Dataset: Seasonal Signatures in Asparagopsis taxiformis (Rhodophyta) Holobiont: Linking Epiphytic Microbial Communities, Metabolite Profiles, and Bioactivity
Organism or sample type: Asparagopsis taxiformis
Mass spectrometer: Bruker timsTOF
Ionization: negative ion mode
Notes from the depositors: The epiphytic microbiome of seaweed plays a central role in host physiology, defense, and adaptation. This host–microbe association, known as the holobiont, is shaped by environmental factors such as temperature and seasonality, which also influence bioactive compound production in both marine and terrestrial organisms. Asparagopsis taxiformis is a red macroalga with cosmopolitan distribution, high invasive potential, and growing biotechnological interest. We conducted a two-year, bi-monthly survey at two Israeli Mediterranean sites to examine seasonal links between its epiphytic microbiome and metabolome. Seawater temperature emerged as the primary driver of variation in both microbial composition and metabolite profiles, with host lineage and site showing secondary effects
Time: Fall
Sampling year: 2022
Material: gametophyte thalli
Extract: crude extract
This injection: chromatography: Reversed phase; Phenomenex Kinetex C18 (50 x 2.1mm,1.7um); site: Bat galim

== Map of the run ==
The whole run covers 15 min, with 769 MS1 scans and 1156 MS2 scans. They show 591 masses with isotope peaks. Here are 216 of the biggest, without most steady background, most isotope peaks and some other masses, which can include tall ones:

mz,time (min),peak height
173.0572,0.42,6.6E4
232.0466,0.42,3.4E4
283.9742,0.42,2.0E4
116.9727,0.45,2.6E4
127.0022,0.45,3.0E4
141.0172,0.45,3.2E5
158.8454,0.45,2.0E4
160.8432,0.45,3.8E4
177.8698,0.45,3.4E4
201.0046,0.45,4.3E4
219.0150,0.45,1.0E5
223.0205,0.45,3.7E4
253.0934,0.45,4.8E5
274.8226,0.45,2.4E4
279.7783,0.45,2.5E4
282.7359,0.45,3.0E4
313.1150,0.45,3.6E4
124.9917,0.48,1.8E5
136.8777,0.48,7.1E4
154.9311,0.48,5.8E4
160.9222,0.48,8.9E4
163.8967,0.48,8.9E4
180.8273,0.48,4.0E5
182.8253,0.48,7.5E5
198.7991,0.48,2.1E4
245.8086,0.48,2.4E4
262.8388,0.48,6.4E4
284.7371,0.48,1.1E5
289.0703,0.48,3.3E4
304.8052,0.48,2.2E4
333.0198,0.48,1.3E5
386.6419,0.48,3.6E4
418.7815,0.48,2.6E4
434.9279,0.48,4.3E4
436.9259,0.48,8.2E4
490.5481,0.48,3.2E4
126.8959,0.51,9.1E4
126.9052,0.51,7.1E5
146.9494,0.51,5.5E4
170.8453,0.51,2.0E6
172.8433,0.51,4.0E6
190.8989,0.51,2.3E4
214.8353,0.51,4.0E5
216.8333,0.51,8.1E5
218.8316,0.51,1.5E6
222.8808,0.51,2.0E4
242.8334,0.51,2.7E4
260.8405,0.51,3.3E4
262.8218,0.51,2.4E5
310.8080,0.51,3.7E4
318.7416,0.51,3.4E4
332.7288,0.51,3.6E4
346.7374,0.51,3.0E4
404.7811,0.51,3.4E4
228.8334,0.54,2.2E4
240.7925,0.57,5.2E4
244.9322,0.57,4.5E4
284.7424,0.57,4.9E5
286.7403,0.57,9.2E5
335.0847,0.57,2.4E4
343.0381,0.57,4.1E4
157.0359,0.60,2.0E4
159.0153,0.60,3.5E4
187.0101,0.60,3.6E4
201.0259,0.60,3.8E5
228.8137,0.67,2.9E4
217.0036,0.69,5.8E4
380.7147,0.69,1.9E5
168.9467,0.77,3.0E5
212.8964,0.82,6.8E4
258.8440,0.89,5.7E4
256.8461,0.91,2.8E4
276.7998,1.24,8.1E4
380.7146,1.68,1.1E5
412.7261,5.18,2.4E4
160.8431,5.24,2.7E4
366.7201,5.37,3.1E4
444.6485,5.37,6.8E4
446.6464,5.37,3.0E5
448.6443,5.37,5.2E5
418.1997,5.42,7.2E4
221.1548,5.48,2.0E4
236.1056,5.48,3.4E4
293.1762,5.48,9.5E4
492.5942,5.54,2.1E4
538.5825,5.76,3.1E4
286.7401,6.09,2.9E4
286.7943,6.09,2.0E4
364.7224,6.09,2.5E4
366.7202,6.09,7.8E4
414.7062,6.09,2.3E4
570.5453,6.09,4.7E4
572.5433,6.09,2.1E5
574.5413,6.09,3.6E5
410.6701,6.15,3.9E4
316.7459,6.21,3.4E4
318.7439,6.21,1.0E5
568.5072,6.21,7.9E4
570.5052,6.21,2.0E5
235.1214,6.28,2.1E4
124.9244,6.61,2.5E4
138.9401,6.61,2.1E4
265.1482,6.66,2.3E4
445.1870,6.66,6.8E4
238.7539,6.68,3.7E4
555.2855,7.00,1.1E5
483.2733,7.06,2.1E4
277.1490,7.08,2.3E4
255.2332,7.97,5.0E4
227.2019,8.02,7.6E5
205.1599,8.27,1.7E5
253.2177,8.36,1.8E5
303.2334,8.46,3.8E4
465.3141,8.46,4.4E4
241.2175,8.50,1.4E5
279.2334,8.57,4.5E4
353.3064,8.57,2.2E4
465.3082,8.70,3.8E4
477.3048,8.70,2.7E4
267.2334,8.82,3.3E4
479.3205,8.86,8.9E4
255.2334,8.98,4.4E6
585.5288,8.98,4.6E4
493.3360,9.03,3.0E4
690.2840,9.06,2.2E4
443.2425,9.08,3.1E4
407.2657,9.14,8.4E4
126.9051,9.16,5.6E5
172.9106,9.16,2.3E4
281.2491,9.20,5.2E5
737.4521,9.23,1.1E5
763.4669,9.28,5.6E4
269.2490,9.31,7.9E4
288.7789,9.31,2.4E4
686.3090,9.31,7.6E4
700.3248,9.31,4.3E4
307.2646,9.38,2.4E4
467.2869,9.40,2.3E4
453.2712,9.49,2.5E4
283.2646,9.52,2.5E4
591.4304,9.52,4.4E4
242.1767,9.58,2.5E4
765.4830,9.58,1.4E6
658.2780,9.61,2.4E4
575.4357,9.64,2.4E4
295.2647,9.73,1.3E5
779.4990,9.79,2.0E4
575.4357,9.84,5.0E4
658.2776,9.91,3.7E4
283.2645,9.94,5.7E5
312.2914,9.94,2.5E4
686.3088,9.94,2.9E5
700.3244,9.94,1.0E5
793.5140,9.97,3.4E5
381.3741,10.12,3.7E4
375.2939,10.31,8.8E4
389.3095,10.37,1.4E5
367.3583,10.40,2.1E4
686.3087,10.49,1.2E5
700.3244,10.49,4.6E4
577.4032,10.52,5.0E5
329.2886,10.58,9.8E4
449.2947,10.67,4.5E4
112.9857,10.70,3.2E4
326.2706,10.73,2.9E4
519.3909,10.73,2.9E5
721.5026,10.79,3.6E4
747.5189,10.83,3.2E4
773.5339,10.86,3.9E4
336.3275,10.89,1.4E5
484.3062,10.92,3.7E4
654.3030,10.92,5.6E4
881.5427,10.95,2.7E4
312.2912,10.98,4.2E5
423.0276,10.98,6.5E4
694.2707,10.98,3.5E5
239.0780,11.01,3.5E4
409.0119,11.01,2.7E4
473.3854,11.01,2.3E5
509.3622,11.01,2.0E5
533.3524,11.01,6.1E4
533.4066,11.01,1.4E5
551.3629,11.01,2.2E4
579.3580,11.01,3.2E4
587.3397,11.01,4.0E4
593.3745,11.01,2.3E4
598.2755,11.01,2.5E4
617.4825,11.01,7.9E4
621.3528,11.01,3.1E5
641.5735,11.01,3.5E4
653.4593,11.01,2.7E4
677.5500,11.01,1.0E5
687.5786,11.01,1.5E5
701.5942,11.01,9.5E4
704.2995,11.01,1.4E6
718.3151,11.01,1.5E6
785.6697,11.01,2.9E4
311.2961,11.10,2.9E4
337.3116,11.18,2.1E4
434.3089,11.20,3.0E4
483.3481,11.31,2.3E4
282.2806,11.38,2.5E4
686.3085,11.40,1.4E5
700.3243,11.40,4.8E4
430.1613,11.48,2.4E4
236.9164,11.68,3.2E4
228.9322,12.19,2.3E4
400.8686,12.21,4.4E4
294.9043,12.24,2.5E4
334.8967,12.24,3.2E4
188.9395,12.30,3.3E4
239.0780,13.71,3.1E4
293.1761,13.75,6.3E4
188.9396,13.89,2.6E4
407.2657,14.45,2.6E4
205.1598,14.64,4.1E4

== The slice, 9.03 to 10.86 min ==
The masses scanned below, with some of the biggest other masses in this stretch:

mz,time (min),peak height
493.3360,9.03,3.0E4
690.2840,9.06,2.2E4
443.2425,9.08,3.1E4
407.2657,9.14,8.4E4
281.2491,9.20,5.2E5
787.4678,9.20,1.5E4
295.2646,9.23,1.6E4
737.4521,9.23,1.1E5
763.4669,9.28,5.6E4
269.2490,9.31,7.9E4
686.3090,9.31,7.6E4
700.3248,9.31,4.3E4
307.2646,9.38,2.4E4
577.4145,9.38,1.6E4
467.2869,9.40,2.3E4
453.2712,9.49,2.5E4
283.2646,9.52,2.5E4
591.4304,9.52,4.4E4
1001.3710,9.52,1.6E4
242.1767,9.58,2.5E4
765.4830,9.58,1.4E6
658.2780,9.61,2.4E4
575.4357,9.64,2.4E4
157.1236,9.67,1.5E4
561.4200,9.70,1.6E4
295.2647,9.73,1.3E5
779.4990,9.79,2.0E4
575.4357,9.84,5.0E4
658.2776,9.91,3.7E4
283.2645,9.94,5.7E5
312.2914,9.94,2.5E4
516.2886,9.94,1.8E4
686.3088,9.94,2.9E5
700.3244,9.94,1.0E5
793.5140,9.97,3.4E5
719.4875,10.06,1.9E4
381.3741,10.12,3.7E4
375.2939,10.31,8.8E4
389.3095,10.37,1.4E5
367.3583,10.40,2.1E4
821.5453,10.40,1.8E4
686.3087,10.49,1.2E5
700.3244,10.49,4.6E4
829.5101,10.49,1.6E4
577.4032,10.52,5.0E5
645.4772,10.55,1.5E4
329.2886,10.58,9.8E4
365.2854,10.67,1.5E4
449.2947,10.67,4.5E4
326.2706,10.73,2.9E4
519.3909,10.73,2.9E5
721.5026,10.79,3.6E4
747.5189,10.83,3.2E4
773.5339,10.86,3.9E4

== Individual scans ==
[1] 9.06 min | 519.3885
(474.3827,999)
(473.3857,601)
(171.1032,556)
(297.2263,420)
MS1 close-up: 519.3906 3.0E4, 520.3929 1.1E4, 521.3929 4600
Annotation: The ion is C28H55O8-. This scan alone may not settle the call.

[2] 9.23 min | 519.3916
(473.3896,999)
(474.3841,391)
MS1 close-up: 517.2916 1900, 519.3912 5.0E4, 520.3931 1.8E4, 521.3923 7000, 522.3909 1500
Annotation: The ion is C28H55O8-. This scan alone may not settle the call.

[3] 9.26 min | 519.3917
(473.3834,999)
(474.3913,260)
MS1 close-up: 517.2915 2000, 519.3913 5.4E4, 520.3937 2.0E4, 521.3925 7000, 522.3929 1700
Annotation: Tentative composition C28H55O8-. Confidence 0.72.
Peak formulas, by exact mass:
473.3834 C27H53O6- (loss of CH2O2)

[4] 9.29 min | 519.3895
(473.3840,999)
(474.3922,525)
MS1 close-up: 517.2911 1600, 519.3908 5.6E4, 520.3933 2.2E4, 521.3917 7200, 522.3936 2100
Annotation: Tentative composition C28H55O8-. Confidence 0.72.
Peak formulas, by exact mass:
473.3840 C27H53O6- (loss of CH2O2)

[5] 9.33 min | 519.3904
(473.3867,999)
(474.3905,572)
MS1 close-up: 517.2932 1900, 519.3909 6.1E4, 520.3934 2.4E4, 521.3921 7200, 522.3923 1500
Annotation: Tentative composition C28H55O8-. Confidence 0.72.
Peak formulas, by exact mass:
473.3867 C27H53O6- (loss of CH2O2)

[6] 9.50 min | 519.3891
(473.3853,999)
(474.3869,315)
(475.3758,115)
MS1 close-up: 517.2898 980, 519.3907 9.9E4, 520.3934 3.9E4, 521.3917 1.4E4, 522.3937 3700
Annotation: Tentative composition C28H55O8-. Confidence 0.72.
Peak formulas, by exact mass:
473.3853 C27H53O6- (loss of CH2O2)

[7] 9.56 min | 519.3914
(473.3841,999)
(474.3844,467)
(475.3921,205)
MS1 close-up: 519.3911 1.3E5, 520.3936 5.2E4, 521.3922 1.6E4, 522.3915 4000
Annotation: The ion is C28H55O8-. This scan alone may not settle the call. Confidence 0.91.
Peak formulas, by exact mass:
473.3841 C27H53O6- (loss of CH2O2)

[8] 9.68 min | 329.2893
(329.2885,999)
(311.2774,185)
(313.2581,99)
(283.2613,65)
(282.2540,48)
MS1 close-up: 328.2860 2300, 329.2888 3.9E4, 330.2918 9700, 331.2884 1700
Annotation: Tentative composition C20H41OS-. This scan alone may not settle the call. Confidence 0.70.
Peak formulas, by exact mass:
329.2885 precursor
313.2581 C19H37OS- (loss of CH4)
311.2774 C20H39S- (loss of H2O)

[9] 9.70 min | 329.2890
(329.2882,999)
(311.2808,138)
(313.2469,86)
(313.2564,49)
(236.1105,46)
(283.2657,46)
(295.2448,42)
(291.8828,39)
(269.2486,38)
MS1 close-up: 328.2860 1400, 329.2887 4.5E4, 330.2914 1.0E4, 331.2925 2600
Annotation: Tentative composition C20H41OS-. This scan alone may not settle the call.

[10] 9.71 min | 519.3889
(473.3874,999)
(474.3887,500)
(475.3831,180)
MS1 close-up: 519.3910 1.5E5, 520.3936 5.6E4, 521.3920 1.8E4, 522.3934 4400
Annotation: The ion is C28H55O8-. This scan alone may not settle the call.

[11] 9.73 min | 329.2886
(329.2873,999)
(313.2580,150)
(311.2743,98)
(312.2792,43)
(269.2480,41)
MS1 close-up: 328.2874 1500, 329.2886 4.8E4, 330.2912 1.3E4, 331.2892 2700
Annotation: Tentative composition C20H41OS-. This scan alone may not settle the call.

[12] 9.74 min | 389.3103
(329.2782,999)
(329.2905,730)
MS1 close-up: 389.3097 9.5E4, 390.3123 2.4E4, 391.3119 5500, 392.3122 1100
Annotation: Tentative composition C22H45O3S-. Another ion of the same compound would help confirm this. Much of the strong signal is not assigned to this ion.

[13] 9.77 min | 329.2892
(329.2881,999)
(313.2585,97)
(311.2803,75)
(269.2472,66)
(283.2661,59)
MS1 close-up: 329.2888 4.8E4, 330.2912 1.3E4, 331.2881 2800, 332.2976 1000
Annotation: Tentative composition C20H41OS-. This scan alone may not settle the call.

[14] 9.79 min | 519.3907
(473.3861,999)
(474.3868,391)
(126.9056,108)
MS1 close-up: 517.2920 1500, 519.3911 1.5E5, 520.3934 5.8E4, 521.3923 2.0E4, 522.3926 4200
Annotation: Tentative composition C28H55O8-. Confidence 0.60.
Peak formulas, by exact mass:
473.3861 C27H53O6- (loss of CH2O2)

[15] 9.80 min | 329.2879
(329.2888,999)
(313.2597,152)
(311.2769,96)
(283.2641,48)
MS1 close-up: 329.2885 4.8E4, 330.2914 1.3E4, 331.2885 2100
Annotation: Tentative composition C20H41OS-. This scan alone may not settle the call.

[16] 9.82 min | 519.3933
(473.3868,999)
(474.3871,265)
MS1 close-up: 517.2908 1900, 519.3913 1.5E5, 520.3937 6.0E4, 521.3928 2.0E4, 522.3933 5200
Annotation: Tentative composition C28H55O8-. Confidence 0.72.
Peak formulas, by exact mass:
473.3868 C27H53O6- (loss of CH2O2)

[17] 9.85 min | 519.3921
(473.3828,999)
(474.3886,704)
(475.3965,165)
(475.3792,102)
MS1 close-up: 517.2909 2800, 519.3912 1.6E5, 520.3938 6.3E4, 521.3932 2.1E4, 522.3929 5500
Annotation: The ion is C28H55O8-. This scan alone may not settle the call.

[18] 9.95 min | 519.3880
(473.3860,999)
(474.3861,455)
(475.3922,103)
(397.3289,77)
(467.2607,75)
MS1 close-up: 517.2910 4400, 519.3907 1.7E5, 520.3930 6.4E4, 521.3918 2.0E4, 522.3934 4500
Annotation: Tentative composition C28H55O8-. This scan alone may not settle the call. Confidence 0.87.
Peak formulas, by exact mass:
473.3860 C27H53O6- (loss of CH2O2)

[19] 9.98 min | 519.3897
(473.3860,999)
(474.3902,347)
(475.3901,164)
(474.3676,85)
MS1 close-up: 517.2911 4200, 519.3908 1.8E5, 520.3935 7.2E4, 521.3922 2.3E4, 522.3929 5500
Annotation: The ion is C28H55O8-. This scan alone may not settle the call. Confidence 0.91.
Peak formulas, by exact mass:
473.3860 C27H53O6- (loss of CH2O2)

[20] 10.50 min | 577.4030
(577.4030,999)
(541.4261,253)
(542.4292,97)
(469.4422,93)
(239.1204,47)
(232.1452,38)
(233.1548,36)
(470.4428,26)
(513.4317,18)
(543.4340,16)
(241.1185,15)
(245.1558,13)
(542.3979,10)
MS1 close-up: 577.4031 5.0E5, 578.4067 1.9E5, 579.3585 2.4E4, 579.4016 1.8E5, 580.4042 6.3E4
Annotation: Tentative composition C35H58ClO4-. Confidence 0.51.
Peak formulas, by exact mass:
577.4030 precursor
541.4261 C35H57O4- (loss of HCl)
513.4317 C34H57O3- (loss of CHClO)
469.4422 C33H57O- (loss of C2HClO3)
245.1558 C16H21O2-
239.1204 C14H20ClO-
233.1548 C15H21O2-

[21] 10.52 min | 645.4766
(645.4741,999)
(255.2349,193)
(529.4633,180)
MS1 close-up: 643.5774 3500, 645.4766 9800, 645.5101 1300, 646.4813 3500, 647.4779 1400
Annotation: Tentative composition C36H69O7S-. This scan alone may not settle the call.

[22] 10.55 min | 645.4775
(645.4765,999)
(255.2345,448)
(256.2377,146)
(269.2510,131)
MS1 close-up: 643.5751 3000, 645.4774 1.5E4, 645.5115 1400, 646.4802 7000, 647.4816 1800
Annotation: Tentative composition C36H69O7S-. This scan alone may not settle the call.

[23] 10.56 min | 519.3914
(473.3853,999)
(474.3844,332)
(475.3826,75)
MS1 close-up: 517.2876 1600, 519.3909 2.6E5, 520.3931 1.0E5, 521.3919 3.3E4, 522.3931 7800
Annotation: Tentative composition C28H55O8-. Confidence 0.72.
Peak formulas, by exact mass:
473.3853 C27H53O6- (loss of CH2O2)

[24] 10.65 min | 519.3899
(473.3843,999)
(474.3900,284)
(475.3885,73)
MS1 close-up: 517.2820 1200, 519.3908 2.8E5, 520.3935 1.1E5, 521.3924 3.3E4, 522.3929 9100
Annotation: Tentative composition C28H55O8-. Confidence 0.72.
Peak formulas, by exact mass:
473.3843 C27H53O6- (loss of CH2O2)

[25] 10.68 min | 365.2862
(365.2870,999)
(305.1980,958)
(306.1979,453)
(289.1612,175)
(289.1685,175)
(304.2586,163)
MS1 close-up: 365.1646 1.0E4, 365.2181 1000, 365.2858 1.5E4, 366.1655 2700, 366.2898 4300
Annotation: Tentative composition C26H37O-. Another ion of the same compound would help confirm this.

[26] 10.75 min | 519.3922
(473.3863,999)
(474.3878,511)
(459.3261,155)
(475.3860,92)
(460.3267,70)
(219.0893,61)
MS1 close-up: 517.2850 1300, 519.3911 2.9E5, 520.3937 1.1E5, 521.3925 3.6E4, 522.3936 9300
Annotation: Tentative composition C28H55O8-. This scan alone may not settle the call. Confidence 0.84.
Peak formulas, by exact mass:
473.3863 C27H53O6- (loss of CH2O2)

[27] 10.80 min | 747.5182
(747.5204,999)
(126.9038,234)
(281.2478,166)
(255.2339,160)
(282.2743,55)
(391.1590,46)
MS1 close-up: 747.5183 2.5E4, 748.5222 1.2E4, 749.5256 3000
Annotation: Tentative composition C40H76O10P-.

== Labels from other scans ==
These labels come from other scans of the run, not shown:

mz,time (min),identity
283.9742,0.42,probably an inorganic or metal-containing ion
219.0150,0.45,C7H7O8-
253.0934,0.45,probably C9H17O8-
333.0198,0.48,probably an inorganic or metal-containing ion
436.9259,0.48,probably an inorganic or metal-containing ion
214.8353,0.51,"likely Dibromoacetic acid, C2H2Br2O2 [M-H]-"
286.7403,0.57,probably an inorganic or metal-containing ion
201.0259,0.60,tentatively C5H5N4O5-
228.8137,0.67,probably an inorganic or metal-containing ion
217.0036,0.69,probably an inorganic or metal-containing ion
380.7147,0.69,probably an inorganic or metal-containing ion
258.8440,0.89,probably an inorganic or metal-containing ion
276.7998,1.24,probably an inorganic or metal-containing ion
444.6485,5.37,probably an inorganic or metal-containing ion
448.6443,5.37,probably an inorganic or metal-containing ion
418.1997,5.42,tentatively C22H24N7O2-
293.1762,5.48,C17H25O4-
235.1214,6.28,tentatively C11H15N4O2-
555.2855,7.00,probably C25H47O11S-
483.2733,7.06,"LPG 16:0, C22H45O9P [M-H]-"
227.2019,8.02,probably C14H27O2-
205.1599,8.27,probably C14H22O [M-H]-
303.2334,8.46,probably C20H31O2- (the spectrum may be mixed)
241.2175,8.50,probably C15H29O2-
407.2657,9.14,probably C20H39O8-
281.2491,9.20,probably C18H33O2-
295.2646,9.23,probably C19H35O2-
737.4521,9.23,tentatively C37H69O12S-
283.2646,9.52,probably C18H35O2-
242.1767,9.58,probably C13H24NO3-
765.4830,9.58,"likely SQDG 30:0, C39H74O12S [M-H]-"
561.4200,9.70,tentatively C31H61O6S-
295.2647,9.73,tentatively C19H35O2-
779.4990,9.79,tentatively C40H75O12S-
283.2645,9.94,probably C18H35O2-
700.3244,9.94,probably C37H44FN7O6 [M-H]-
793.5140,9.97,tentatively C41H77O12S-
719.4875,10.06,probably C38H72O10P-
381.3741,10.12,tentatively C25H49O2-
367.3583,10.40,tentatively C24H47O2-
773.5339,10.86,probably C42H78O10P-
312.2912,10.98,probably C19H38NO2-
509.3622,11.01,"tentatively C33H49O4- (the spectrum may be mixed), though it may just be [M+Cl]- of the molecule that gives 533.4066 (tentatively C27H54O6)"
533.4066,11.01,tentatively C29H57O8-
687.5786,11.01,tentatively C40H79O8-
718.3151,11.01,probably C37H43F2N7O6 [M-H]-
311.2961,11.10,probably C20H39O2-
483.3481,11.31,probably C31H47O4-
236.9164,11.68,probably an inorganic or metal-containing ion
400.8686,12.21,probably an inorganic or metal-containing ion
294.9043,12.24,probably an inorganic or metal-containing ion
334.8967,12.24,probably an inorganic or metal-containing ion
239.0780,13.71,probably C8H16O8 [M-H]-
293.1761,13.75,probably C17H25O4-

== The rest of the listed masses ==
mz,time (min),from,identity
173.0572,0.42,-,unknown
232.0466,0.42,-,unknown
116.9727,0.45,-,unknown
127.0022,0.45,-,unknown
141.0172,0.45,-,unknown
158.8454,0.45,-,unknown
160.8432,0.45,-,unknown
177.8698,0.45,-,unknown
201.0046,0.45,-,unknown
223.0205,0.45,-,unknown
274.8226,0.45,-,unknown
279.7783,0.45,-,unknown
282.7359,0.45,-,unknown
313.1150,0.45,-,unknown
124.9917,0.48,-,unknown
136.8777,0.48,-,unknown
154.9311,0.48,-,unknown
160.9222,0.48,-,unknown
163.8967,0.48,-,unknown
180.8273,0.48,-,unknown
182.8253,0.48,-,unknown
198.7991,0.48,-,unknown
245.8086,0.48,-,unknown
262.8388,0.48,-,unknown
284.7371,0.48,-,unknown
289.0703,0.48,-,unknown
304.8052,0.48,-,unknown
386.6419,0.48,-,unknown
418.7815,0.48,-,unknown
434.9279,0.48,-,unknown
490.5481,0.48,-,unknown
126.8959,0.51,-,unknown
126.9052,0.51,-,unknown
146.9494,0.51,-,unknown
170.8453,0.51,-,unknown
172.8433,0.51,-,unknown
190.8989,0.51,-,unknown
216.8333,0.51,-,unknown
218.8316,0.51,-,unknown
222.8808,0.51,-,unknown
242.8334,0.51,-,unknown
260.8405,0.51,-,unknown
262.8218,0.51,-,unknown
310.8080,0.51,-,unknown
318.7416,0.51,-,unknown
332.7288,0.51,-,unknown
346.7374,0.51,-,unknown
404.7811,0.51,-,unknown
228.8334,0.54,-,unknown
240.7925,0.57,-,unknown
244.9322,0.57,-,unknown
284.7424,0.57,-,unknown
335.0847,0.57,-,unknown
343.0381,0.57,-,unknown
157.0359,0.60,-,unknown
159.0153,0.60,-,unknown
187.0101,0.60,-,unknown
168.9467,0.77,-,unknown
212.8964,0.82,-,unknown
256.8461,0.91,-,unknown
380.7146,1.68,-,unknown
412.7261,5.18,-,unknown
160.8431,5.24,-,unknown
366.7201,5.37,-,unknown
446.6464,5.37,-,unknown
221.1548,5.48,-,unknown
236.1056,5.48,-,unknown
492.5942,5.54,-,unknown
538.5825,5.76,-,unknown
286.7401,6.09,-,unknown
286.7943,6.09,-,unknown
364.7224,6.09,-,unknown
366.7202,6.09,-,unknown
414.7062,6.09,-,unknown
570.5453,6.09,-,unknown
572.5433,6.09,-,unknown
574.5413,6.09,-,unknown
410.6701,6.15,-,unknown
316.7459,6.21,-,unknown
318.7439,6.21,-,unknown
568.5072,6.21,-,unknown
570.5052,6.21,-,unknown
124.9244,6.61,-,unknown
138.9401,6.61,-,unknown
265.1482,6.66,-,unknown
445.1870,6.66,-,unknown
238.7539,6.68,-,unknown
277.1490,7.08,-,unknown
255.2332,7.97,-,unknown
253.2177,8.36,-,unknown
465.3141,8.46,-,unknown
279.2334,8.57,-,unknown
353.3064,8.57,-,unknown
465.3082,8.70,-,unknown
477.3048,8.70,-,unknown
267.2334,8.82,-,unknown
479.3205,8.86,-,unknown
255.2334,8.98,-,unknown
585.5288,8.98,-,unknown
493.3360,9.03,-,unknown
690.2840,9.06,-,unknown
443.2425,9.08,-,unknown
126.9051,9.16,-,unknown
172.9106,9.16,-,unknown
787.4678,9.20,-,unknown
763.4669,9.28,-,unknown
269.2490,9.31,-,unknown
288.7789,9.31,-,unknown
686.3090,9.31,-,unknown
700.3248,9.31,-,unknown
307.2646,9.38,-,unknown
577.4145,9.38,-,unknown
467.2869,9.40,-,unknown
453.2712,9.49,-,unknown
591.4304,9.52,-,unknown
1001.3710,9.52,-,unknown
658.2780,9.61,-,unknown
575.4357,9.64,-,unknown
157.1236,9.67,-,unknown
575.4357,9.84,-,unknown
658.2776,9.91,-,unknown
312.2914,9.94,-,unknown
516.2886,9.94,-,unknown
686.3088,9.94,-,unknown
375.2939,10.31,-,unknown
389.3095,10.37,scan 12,tentatively C22H45O3S- (the spectrum may be mixed)
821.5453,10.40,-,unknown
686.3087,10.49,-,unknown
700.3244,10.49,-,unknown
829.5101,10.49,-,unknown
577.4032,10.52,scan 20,tentatively C35H58ClO4-
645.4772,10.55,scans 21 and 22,tentatively C36H69O7S-
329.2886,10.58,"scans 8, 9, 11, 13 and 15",tentatively C20H41OS-
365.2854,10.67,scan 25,tentatively C26H37O-
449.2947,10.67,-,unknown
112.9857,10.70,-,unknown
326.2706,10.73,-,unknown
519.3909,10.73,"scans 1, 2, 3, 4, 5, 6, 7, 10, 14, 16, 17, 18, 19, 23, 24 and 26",probably C28H55O8-
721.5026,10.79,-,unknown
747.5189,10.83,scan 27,tentatively C40H76O10P-
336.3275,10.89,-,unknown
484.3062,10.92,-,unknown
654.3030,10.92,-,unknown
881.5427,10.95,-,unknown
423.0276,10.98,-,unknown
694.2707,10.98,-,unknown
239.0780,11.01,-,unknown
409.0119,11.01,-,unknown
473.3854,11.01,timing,probably [M-H]- of the molecule that gives 533.4066 (tentatively C27H54O6)
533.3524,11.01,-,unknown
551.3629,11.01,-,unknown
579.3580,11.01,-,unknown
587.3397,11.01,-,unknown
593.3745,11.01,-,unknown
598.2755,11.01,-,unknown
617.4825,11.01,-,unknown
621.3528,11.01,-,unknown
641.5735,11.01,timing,probably [M-H]- of the molecule that gives 687.5786 (tentatively C39H78O6)
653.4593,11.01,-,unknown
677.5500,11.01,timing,probably [M+Cl]- of the molecule that gives 687.5786 (tentatively C39H78O6)
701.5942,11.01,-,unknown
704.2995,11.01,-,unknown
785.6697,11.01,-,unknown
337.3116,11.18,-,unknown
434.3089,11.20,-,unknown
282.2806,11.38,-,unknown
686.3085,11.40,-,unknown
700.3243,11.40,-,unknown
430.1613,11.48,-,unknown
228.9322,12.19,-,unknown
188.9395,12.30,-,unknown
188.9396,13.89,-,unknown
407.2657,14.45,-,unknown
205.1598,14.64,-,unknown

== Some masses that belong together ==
- At 11.01 min, 3 masses probably come from one molecule, C39H78O6: 687.5786 [M+HCOO]-, 641.5735 [M-H]- and 677.5500 [M+Cl]-.
- At 11.01 min, 2 masses probably come from one molecule, C27H54O6: 533.4066 [M+CH3COO]- and 473.3854 [M-H]-.